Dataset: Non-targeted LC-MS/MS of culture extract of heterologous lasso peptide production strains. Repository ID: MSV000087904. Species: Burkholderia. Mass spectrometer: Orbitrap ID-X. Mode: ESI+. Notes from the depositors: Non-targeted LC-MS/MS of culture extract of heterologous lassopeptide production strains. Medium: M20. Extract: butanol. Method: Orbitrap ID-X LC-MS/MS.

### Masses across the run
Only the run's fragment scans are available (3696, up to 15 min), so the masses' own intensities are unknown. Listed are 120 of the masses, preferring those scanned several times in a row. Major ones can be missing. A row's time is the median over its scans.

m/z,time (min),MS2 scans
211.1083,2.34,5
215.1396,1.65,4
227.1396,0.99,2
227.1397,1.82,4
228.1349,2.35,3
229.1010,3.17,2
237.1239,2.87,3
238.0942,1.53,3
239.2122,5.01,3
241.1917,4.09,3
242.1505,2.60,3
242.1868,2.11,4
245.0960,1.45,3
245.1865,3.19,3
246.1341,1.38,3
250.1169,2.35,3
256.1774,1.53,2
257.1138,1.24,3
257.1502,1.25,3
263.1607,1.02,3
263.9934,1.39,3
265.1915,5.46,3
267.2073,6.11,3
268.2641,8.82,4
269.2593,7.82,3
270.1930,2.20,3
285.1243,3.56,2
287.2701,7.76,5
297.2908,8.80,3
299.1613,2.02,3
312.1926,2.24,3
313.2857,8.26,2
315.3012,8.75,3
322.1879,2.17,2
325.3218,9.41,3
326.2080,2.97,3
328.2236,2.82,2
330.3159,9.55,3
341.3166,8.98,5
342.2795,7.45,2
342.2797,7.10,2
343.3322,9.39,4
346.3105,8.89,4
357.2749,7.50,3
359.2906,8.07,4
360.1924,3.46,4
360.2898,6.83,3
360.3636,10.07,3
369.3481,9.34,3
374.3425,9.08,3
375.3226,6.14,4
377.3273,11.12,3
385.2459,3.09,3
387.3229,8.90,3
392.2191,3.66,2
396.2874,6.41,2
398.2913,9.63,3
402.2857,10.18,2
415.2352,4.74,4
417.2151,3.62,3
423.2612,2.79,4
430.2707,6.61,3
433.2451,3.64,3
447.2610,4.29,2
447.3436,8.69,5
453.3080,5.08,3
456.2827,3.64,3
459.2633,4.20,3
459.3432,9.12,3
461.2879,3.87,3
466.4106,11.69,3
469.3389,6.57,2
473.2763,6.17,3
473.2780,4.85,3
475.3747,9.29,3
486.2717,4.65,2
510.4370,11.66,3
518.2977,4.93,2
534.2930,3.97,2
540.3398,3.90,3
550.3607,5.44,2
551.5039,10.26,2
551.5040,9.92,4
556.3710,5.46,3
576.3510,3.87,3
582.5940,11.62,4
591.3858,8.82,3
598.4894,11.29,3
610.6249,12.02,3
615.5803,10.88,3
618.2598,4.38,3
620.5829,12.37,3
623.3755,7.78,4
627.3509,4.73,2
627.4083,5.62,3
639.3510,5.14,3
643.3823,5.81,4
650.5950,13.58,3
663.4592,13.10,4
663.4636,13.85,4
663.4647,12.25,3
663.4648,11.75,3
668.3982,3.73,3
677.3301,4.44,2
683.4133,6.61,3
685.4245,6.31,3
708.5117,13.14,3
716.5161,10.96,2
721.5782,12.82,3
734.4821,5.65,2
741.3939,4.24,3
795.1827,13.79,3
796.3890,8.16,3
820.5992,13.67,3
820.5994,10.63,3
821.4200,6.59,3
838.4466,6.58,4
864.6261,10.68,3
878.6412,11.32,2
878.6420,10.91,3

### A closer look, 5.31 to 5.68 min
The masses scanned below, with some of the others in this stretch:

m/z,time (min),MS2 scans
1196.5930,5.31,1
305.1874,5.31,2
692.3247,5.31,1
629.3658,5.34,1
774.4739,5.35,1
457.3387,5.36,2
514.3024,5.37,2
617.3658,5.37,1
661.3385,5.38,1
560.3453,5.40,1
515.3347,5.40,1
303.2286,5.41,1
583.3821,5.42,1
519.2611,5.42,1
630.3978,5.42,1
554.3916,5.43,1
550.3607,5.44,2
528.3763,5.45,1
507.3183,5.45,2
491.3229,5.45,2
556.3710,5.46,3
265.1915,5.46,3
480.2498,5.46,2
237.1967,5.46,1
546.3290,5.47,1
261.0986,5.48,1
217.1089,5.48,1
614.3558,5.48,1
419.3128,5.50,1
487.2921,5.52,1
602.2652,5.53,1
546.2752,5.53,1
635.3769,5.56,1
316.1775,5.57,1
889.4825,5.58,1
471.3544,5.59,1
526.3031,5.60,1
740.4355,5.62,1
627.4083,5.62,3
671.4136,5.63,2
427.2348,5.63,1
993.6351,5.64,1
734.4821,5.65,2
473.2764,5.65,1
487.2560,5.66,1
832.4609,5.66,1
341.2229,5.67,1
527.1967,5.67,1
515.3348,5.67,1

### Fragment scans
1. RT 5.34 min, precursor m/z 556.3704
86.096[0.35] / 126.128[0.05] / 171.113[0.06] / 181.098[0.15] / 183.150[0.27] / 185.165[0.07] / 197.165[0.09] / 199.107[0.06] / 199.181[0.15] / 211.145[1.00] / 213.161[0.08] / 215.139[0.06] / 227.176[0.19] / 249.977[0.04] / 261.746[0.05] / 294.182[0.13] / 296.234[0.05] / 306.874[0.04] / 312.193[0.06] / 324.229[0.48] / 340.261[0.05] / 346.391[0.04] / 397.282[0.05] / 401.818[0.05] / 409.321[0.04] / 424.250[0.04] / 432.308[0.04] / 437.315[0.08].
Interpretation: Best ion formula, uncertain: C27H50N5O7+. A better scan would help confirm this.
Peak formulas, by exact mass:
  86.096 C5H12N+
  126.128 C8H16N+
  171.113 C8H15N2O2+
  181.098 C9H13N2O2+
  183.150 C10H19N2O+
  185.165 C10H21N2O+
  197.165 C11H21N2O+
  199.107 C9H15N2O3+
  199.181 C11H23N2O+
  211.145 C11H19N2O2+
  213.161 C11H21N2O2+
  215.139 C10H19N2O3+
  227.176 C12H23N2O2+
  294.182 C15H24N3O3+
  296.234 C16H30N3O2+
  324.229 C17H30N3O3+
  397.282 C20H37N4O4+

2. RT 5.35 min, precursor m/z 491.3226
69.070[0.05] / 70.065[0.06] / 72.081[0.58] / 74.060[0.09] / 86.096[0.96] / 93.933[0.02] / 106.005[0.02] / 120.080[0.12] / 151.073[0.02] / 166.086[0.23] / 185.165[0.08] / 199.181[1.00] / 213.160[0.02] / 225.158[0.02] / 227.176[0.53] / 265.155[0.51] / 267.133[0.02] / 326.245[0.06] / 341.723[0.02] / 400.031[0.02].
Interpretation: Ion C26H43N4O5+, likely [M+H]+ of C26H42N4O5; structure open. Likely class: Polypeptides.
Peak formulas, by exact mass:
  69.070 C5H9+
  70.065 C4H8N+
  72.081 C4H10N+
  74.060 C3H8NO+
  86.096 C5H12N+
  120.080 C8H10N+
  166.086 C9H12NO2+
  185.165 C10H21N2O+
  199.181 C11H23N2O+
  227.176 C12H23N2O2+
  265.155 C14H21N2O3+
  326.245 C17H32N3O3+
Chance of each structure for C26H42N4O5 [M+H]+:
  CC(C)CC(N)C(=O)NC(CC(C)C)C(=O)NC(C(=O)NC(Cc1ccccc1)C(=O)O)C(C)C, p=0.13
  CCC(C)C(NC(=O)C(N)CC(C)C)C(=O)NC(C(=O)NC(Cc1ccccc1)C(=O)O)C(C)C (in silico), p=0.03
  other, p=0.84

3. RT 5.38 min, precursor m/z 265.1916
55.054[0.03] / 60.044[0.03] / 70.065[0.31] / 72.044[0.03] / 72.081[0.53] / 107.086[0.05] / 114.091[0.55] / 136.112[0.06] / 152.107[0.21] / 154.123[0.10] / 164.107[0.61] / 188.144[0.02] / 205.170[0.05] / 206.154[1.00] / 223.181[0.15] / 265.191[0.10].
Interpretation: Composition C15H25N2O2+; not identified further.
Peak formulas, by exact mass:
  70.065 C4H8N+
  72.081 C4H10N+
  107.086 C8H11+
  114.091 C6H12NO+
  136.112 C9H14N+
  152.107 C9H14NO+
  154.123 C9H16NO+
  164.107 C10H14NO+
  205.170 C13H21N2+
  206.154 C13H20NO+
  223.181 C13H23N2O+
  265.191 C15H25N2O2+ precursor

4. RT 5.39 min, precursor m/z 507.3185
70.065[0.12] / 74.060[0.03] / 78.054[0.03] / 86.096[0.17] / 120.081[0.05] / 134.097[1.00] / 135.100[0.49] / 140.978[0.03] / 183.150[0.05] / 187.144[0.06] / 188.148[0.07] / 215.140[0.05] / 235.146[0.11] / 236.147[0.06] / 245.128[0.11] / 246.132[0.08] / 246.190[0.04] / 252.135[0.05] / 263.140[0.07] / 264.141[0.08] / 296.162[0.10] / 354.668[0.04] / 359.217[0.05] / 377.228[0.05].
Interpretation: Ion C26H43N4O6+, likely [M+H]+ of C26H42N4O6; structure open.
Peak formulas, by exact mass:
  70.065 C4H8N+
  86.096 C5H12N+
  120.081 C8H10N+
  134.097 C9H12N+
  183.150 C10H19N2O+
  187.144 C9H19N2O2+
  245.128 C14H17N2O2+
  252.135 C12H18N3O3+
  263.140 C14H19N2O3+
  359.217 C17H31N2O6+

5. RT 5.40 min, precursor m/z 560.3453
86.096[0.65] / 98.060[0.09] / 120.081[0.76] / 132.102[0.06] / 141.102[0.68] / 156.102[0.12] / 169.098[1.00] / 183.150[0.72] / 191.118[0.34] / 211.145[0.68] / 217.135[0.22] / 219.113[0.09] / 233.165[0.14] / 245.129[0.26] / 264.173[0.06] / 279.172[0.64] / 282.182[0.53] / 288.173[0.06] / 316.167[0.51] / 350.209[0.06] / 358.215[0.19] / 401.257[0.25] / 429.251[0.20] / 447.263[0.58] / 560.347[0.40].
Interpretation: Ion C29H46N5O6+, likely [M+H]+ of C29H45N5O6; structure open. Likely class: Polypeptides.
Peak formulas, by exact mass:
  86.096 C5H12N+
  98.060 C5H8NO+
  120.081 C8H10N+
  132.102 C6H14NO2+
  141.102 C7H13N2O+
  156.102 C8H14NO2+
  169.098 C8H13N2O2+
  183.150 C10H19N2O+
  191.118 C11H15N2O+
  211.145 C11H19N2O2+
  217.135 C13H17N2O+
  219.113 C12H15N2O2+
  233.165 C14H21N2O+
  245.129 C14H17N2O2+
  279.172 C18H21N3+•
  358.215 C22H30O4+•
  401.257 C27H33N2O+
  560.347 C29H46N5O6+ precursor

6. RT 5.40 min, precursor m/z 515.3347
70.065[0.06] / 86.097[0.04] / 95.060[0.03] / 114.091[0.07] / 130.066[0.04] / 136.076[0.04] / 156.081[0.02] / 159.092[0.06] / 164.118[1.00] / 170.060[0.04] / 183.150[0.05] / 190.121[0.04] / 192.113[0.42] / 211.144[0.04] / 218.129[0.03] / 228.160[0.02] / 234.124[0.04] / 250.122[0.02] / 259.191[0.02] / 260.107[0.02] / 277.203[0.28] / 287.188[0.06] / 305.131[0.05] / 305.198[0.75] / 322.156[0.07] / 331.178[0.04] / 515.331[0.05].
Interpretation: By mass alone: 159.092 C10H11N2+, 114.091 C6H12NO+, 70.065 C4H8N+.

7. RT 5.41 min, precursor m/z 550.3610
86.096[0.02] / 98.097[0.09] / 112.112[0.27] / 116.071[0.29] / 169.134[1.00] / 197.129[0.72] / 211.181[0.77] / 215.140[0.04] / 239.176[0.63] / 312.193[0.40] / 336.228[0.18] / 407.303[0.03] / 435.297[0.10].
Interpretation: Ion C28H48N5O6+, likely [M+H]+ of C28H47N5O6; structure open. Likely class: Carboxylic acids and derivatives.
Peak formulas, by exact mass:
  98.097 C6H12N+
  112.112 C7H14N+
  116.071 C5H10NO2+
  169.134 C9H17N2O+
  197.129 C10H17N2O2+
  211.181 C12H23N2O+
  215.140 C10H19N2O3+
  239.176 C13H23N2O2+
  312.193 C15H26N3O4+
  336.228 C18H30N3O3+
  435.297 C23H39N4O4+

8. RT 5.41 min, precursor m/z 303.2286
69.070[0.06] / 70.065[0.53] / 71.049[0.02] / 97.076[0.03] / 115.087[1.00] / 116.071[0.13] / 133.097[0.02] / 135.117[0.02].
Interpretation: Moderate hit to 3-hydroxydecanoyl ornithine, CCCCCCCC(O)CC(=O)NC(CCCN)C(=O)O; C15H30N2O4 as [M+H]+. The formula is firmer than the structure.
Peak formulas, by exact mass:
  69.070 C5H9+
  70.065 C4H8N+
  115.087 C5H11N2O+
  116.071 C5H10NO2+
  133.097 C5H13N2O2+
  135.117 C10H15+

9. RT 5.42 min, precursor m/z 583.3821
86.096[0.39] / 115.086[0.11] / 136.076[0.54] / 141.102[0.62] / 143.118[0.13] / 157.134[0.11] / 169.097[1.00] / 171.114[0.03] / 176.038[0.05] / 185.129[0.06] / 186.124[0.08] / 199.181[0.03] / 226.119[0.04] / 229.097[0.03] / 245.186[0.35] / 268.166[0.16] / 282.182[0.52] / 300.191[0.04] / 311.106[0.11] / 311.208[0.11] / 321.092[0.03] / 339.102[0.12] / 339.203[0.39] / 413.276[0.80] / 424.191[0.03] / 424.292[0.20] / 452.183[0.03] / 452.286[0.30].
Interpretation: Ion C28H51N6O7+, likely [M+H]+ of C28H50N6O7; structure open.
Peak formulas, by exact mass:
  86.096 C5H12N+
  115.086 C5H11N2O+
  136.076 C8H10NO+
  141.102 C7H13N2O+
  143.118 C7H15N2O+
  157.134 C8H17N2O+
  169.097 C8H13N2O2+
  185.129 C9H17N2O2+
  186.124 C8H16N3O2+
  226.119 C10H16N3O3+
  245.186 C12H25N2O3+
  268.166 C13H22N3O3+
  282.182 C14H24N3O3+
  311.106 C22H15O2+
  311.208 C15H27N4O3+
  339.203 C16H27N4O4+
  413.276 C20H37N4O5+
  424.292 C21H38N5O4+
  452.286 C22H38N5O5+

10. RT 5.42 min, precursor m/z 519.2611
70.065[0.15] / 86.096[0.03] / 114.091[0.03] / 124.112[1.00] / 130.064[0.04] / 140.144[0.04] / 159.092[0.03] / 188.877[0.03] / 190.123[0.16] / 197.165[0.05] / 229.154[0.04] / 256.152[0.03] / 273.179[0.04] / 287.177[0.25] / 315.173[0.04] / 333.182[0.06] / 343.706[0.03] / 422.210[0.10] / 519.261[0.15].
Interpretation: By mass alone: 124.112 C8H14N+, 70.065 C4H8N+.

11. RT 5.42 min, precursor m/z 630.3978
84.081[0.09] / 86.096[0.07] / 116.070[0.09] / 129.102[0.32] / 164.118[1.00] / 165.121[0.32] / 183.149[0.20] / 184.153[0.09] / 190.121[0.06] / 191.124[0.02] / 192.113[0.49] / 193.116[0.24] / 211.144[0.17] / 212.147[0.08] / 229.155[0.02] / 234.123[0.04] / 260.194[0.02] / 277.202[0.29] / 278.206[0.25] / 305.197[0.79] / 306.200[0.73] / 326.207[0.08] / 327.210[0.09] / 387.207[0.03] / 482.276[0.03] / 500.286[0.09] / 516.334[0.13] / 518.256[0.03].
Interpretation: Best ion formula, uncertain: C32H52N7O6+.
Peak formulas, by exact mass:
  84.081 C5H10N+
  86.096 C5H12N+
  116.070 C5H10NO2+
  129.102 C6H13N2O+
  164.118 C9H14N3+
  183.149 C10H19N2O+
  192.113 C10H14N3O+
  211.144 C11H19N2O2+
  277.202 C15H25N4O+
  326.207 C16H28N3O4+
  327.210 C25H27+
  500.286 C26H38N5O5+

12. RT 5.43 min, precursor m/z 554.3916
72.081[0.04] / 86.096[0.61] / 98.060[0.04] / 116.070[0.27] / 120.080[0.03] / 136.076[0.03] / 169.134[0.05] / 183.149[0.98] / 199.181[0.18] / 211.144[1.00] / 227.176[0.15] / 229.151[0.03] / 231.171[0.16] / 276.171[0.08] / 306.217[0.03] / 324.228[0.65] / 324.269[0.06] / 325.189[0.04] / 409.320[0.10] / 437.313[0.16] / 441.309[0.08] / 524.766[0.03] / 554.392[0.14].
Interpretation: Ion C28H52N5O6+, likely [M+H]+ of C28H51N5O6; structure open. Likely class: Polypeptides.
Peak formulas, by exact mass:
  86.096 C5H12N+
  116.070 C5H10NO2+
  169.134 C9H17N2O+
  183.149 C10H19N2O+
  199.181 C11H23N2O+
  211.144 C11H19N2O2+
  227.176 C12H23N2O2+
  231.171 C11H23N2O3+
  276.171 C15H22N3O2+
  324.228 C17H30N3O3+
  437.313 C23H41N4O4+
  554.392 C28H52N5O6+ precursor

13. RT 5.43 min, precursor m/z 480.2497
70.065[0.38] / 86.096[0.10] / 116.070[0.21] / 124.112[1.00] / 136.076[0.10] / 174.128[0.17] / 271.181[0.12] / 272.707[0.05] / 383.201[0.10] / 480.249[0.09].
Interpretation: Candidate ion formulas, none certain: C27H34N3O5+, score 0.33. By mass alone: 174.128 C12H16N+, 136.076 C8H10NO+, 124.112 C8H14N+, 116.070 C5H10NO2+, 86.096 C5H12N+, 70.065 C4H8N+.

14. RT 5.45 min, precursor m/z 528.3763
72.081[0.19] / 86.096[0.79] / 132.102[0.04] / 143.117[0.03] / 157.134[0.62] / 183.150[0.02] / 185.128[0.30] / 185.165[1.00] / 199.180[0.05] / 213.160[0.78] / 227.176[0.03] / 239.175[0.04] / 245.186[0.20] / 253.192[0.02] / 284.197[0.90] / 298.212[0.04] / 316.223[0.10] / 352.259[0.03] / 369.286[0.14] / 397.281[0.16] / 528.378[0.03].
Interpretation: Ion C26H50N5O6+, likely [M+H]+ of C26H49N5O6; structure open. Likely class: Carboxylic acids and derivatives.
Peak formulas, by exact mass:
  72.081 C4H10N+
  86.096 C5H12N+
  157.134 C8H17N2O+
  185.128 C9H17N2O2+
  185.165 C10H21N2O+
  199.180 C11H23N2O+
  213.160 C11H21N2O2+
  245.186 C12H25N2O3+
  284.197 C14H26N3O3+
  316.223 C15H30N3O4+
  369.286 C19H37N4O3+
  397.281 C20H37N4O4+
  528.378 C26H50N5O6+ precursor

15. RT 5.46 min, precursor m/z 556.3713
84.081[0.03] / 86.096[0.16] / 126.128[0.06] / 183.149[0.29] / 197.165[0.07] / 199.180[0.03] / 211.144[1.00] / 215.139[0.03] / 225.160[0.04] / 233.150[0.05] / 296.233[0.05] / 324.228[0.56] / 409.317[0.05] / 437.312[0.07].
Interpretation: By mass alone: 126.128 C8H16N+, 86.096 C5H12N+.

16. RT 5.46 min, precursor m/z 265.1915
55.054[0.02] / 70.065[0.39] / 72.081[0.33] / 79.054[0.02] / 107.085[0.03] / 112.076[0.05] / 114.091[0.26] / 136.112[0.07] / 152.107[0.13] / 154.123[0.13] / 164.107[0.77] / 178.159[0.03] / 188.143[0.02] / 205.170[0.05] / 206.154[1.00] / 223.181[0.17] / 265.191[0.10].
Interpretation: Composition C15H25N2O2+; not identified further.
Peak formulas, by exact mass:
  70.065 C4H8N+
  72.081 C4H10N+
  112.076 C6H10NO+
  114.091 C6H12NO+
  136.112 C9H14N+
  152.107 C9H14NO+
  154.123 C9H16NO+
  164.107 C10H14NO+
  205.170 C13H21N2+
  206.154 C13H20NO+
  223.181 C13H23N2O+
  265.191 C15H25N2O2+ precursor

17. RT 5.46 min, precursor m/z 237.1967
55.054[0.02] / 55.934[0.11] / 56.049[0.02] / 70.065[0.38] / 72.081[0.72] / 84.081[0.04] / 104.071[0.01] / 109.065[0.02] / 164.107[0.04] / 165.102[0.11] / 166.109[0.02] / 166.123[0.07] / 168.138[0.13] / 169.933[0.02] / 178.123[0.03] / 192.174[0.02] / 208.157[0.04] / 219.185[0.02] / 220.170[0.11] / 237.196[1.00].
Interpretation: Ion C14H25N2O+, likely [M+H]+ of C14H24N2O; structure open.
Peak formulas, by exact mass:
  70.065 C4H8N+
  72.081 C4H10N+
  84.081 C5H10N+
  164.107 C10H14NO+
  165.102 C9H13N2O+
  166.123 C10H16NO+
  168.138 C10H18NO+
  178.123 C11H16NO+
  220.170 C14H22NO+
  237.196 C14H25N2O+ precursor
Chance of each structure for C14H24N2O [M+H]+:
  CC(C)C1=C(C(C)C)C(=O)N2CCCCC2N1, p=0.10
  other, p=0.90

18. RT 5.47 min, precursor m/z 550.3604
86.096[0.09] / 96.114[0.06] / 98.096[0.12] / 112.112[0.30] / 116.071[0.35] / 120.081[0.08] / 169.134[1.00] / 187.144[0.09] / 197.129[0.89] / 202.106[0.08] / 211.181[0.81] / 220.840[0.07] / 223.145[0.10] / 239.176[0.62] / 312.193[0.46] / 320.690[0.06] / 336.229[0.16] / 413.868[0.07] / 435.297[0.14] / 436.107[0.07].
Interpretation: Ion C28H48N5O6+, likely [M+H]+ of C28H47N5O6; structure open. Likely class: Carboxylic acids and derivatives.
Peak formulas, by exact mass:
  86.096 C5H12N+
  98.096 C6H12N+
  112.112 C7H14N+
  116.071 C5H10NO2+
  120.081 C8H10N+
  169.134 C9H17N2O+
  187.144 C9H19N2O2+
  197.129 C10H17N2O2+
  211.181 C12H23N2O+
  223.145 C12H19N2O2+
  239.176 C13H23N2O2+
  435.297 C23H39N4O4+

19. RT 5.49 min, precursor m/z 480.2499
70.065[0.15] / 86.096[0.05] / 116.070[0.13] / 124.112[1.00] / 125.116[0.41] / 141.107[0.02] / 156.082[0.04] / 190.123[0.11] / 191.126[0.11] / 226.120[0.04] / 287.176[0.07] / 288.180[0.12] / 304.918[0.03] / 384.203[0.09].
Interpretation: By mass alone: 124.112 C8H14N+, 116.070 C5H10NO2+, 86.096 C5H12N+, 70.065 C4H8N+.

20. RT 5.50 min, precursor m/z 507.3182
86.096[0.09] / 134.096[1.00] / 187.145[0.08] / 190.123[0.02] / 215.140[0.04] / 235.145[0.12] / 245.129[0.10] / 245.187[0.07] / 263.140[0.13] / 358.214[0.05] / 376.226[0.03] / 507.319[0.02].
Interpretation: Ion C26H43N4O6+, likely [M+H]+ of C26H42N4O6; structure open.
Peak formulas, by exact mass:
  86.096 C5H12N+
  134.096 C9H12N+
  187.145 C9H19N2O2+
  215.140 C10H19N2O3+
  235.145 C13H19N2O2+
  245.129 C14H17N2O2+
  245.187 C12H25N2O3+
  263.140 C14H19N2O3+
  507.319 C26H43N4O6+ precursor

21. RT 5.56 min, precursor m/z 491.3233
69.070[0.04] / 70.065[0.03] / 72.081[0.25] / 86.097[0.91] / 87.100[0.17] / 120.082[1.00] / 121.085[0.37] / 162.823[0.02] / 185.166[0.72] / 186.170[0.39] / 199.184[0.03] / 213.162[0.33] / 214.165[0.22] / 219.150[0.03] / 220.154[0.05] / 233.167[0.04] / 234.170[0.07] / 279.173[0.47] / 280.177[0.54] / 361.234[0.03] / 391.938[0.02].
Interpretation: Ion C26H43N4O5+, likely [M+H]+ of C26H42N4O5; structure open. Likely class: Polypeptides. A better scan would help confirm this.
Peak formulas, by exact mass:
  69.070 C5H9+
  72.081 C4H10N+
  86.097 C5H12N+
  120.082 C8H10N+
  220.154 C10H22NO4+
  234.170 C11H24NO4+
  280.177 C15H24N2O3+•

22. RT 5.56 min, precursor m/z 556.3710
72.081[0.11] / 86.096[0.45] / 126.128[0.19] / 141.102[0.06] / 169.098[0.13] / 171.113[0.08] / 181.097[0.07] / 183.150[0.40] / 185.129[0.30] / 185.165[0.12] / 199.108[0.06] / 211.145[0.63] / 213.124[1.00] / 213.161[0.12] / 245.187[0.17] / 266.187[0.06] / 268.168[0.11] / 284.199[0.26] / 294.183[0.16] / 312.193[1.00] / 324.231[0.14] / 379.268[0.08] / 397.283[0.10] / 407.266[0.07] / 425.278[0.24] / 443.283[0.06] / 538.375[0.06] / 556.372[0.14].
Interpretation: By mass alone: 126.128 C8H16N+, 86.096 C5H12N+, 72.081 C4H10N+.

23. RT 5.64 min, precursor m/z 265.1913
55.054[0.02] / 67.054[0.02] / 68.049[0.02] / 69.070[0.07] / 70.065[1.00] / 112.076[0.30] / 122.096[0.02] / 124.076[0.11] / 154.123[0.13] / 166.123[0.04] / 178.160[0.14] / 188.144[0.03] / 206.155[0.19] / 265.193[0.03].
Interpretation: Composition C15H25N2O2+; not identified further.
Peak formulas, by exact mass:
  69.070 C5H9+
  70.065 C4H8N+
  112.076 C6H10NO+
  124.076 C7H10NO+
  154.123 C9H16NO+
  166.123 C10H16NO+
  178.160 C12H20N+
  206.155 C13H20NO+
  265.193 C15H25N2O2+ precursor

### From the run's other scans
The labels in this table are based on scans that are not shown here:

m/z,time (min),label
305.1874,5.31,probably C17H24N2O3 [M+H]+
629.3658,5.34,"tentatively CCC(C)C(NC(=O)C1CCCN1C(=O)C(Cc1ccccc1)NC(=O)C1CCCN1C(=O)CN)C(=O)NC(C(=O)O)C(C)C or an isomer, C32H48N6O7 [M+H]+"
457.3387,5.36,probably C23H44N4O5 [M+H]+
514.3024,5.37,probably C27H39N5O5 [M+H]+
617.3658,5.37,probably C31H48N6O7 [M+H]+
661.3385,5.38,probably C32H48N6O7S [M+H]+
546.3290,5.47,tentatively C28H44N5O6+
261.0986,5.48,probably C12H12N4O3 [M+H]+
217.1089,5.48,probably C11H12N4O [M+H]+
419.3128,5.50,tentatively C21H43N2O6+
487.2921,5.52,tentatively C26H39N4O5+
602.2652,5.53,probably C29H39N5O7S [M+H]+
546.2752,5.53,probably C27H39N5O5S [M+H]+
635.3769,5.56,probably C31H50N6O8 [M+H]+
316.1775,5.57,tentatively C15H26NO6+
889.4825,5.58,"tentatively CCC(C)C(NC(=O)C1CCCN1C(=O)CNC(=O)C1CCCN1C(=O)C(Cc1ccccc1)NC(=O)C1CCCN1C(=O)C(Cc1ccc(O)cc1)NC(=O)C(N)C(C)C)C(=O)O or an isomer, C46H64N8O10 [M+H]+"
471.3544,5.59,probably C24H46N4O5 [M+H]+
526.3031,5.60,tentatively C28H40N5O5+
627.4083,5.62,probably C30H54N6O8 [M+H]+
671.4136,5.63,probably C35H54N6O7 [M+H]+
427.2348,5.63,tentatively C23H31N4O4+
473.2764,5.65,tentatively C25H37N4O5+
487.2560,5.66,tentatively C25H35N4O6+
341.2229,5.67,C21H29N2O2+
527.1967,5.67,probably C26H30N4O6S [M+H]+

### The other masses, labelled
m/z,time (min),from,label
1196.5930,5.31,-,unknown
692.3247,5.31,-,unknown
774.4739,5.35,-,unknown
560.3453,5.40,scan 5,probably C29H45N5O6 [M+H]+
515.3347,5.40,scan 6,unknown
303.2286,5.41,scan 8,"tentatively 3-hydroxydecanoyl ornithine or an isomer, C15H30N2O4 [M+H]+"
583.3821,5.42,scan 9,probably C28H50N6O7 [M+H]+
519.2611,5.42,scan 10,unknown
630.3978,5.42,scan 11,tentatively C32H52N7O6+
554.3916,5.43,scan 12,probably C28H51N5O6 [M+H]+
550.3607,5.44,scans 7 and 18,probably C28H47N5O6 [M+H]+
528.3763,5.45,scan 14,probably C26H49N5O6 [M+H]+
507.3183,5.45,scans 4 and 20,probably C26H42N4O6 [M+H]+
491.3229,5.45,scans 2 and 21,probably C26H42N4O5 [M+H]+
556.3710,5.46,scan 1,tentatively C27H50N5O7+
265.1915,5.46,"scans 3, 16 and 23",C15H25N2O2+
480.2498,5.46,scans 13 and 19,unknown
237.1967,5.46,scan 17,probably C14H24N2O [M+H]+
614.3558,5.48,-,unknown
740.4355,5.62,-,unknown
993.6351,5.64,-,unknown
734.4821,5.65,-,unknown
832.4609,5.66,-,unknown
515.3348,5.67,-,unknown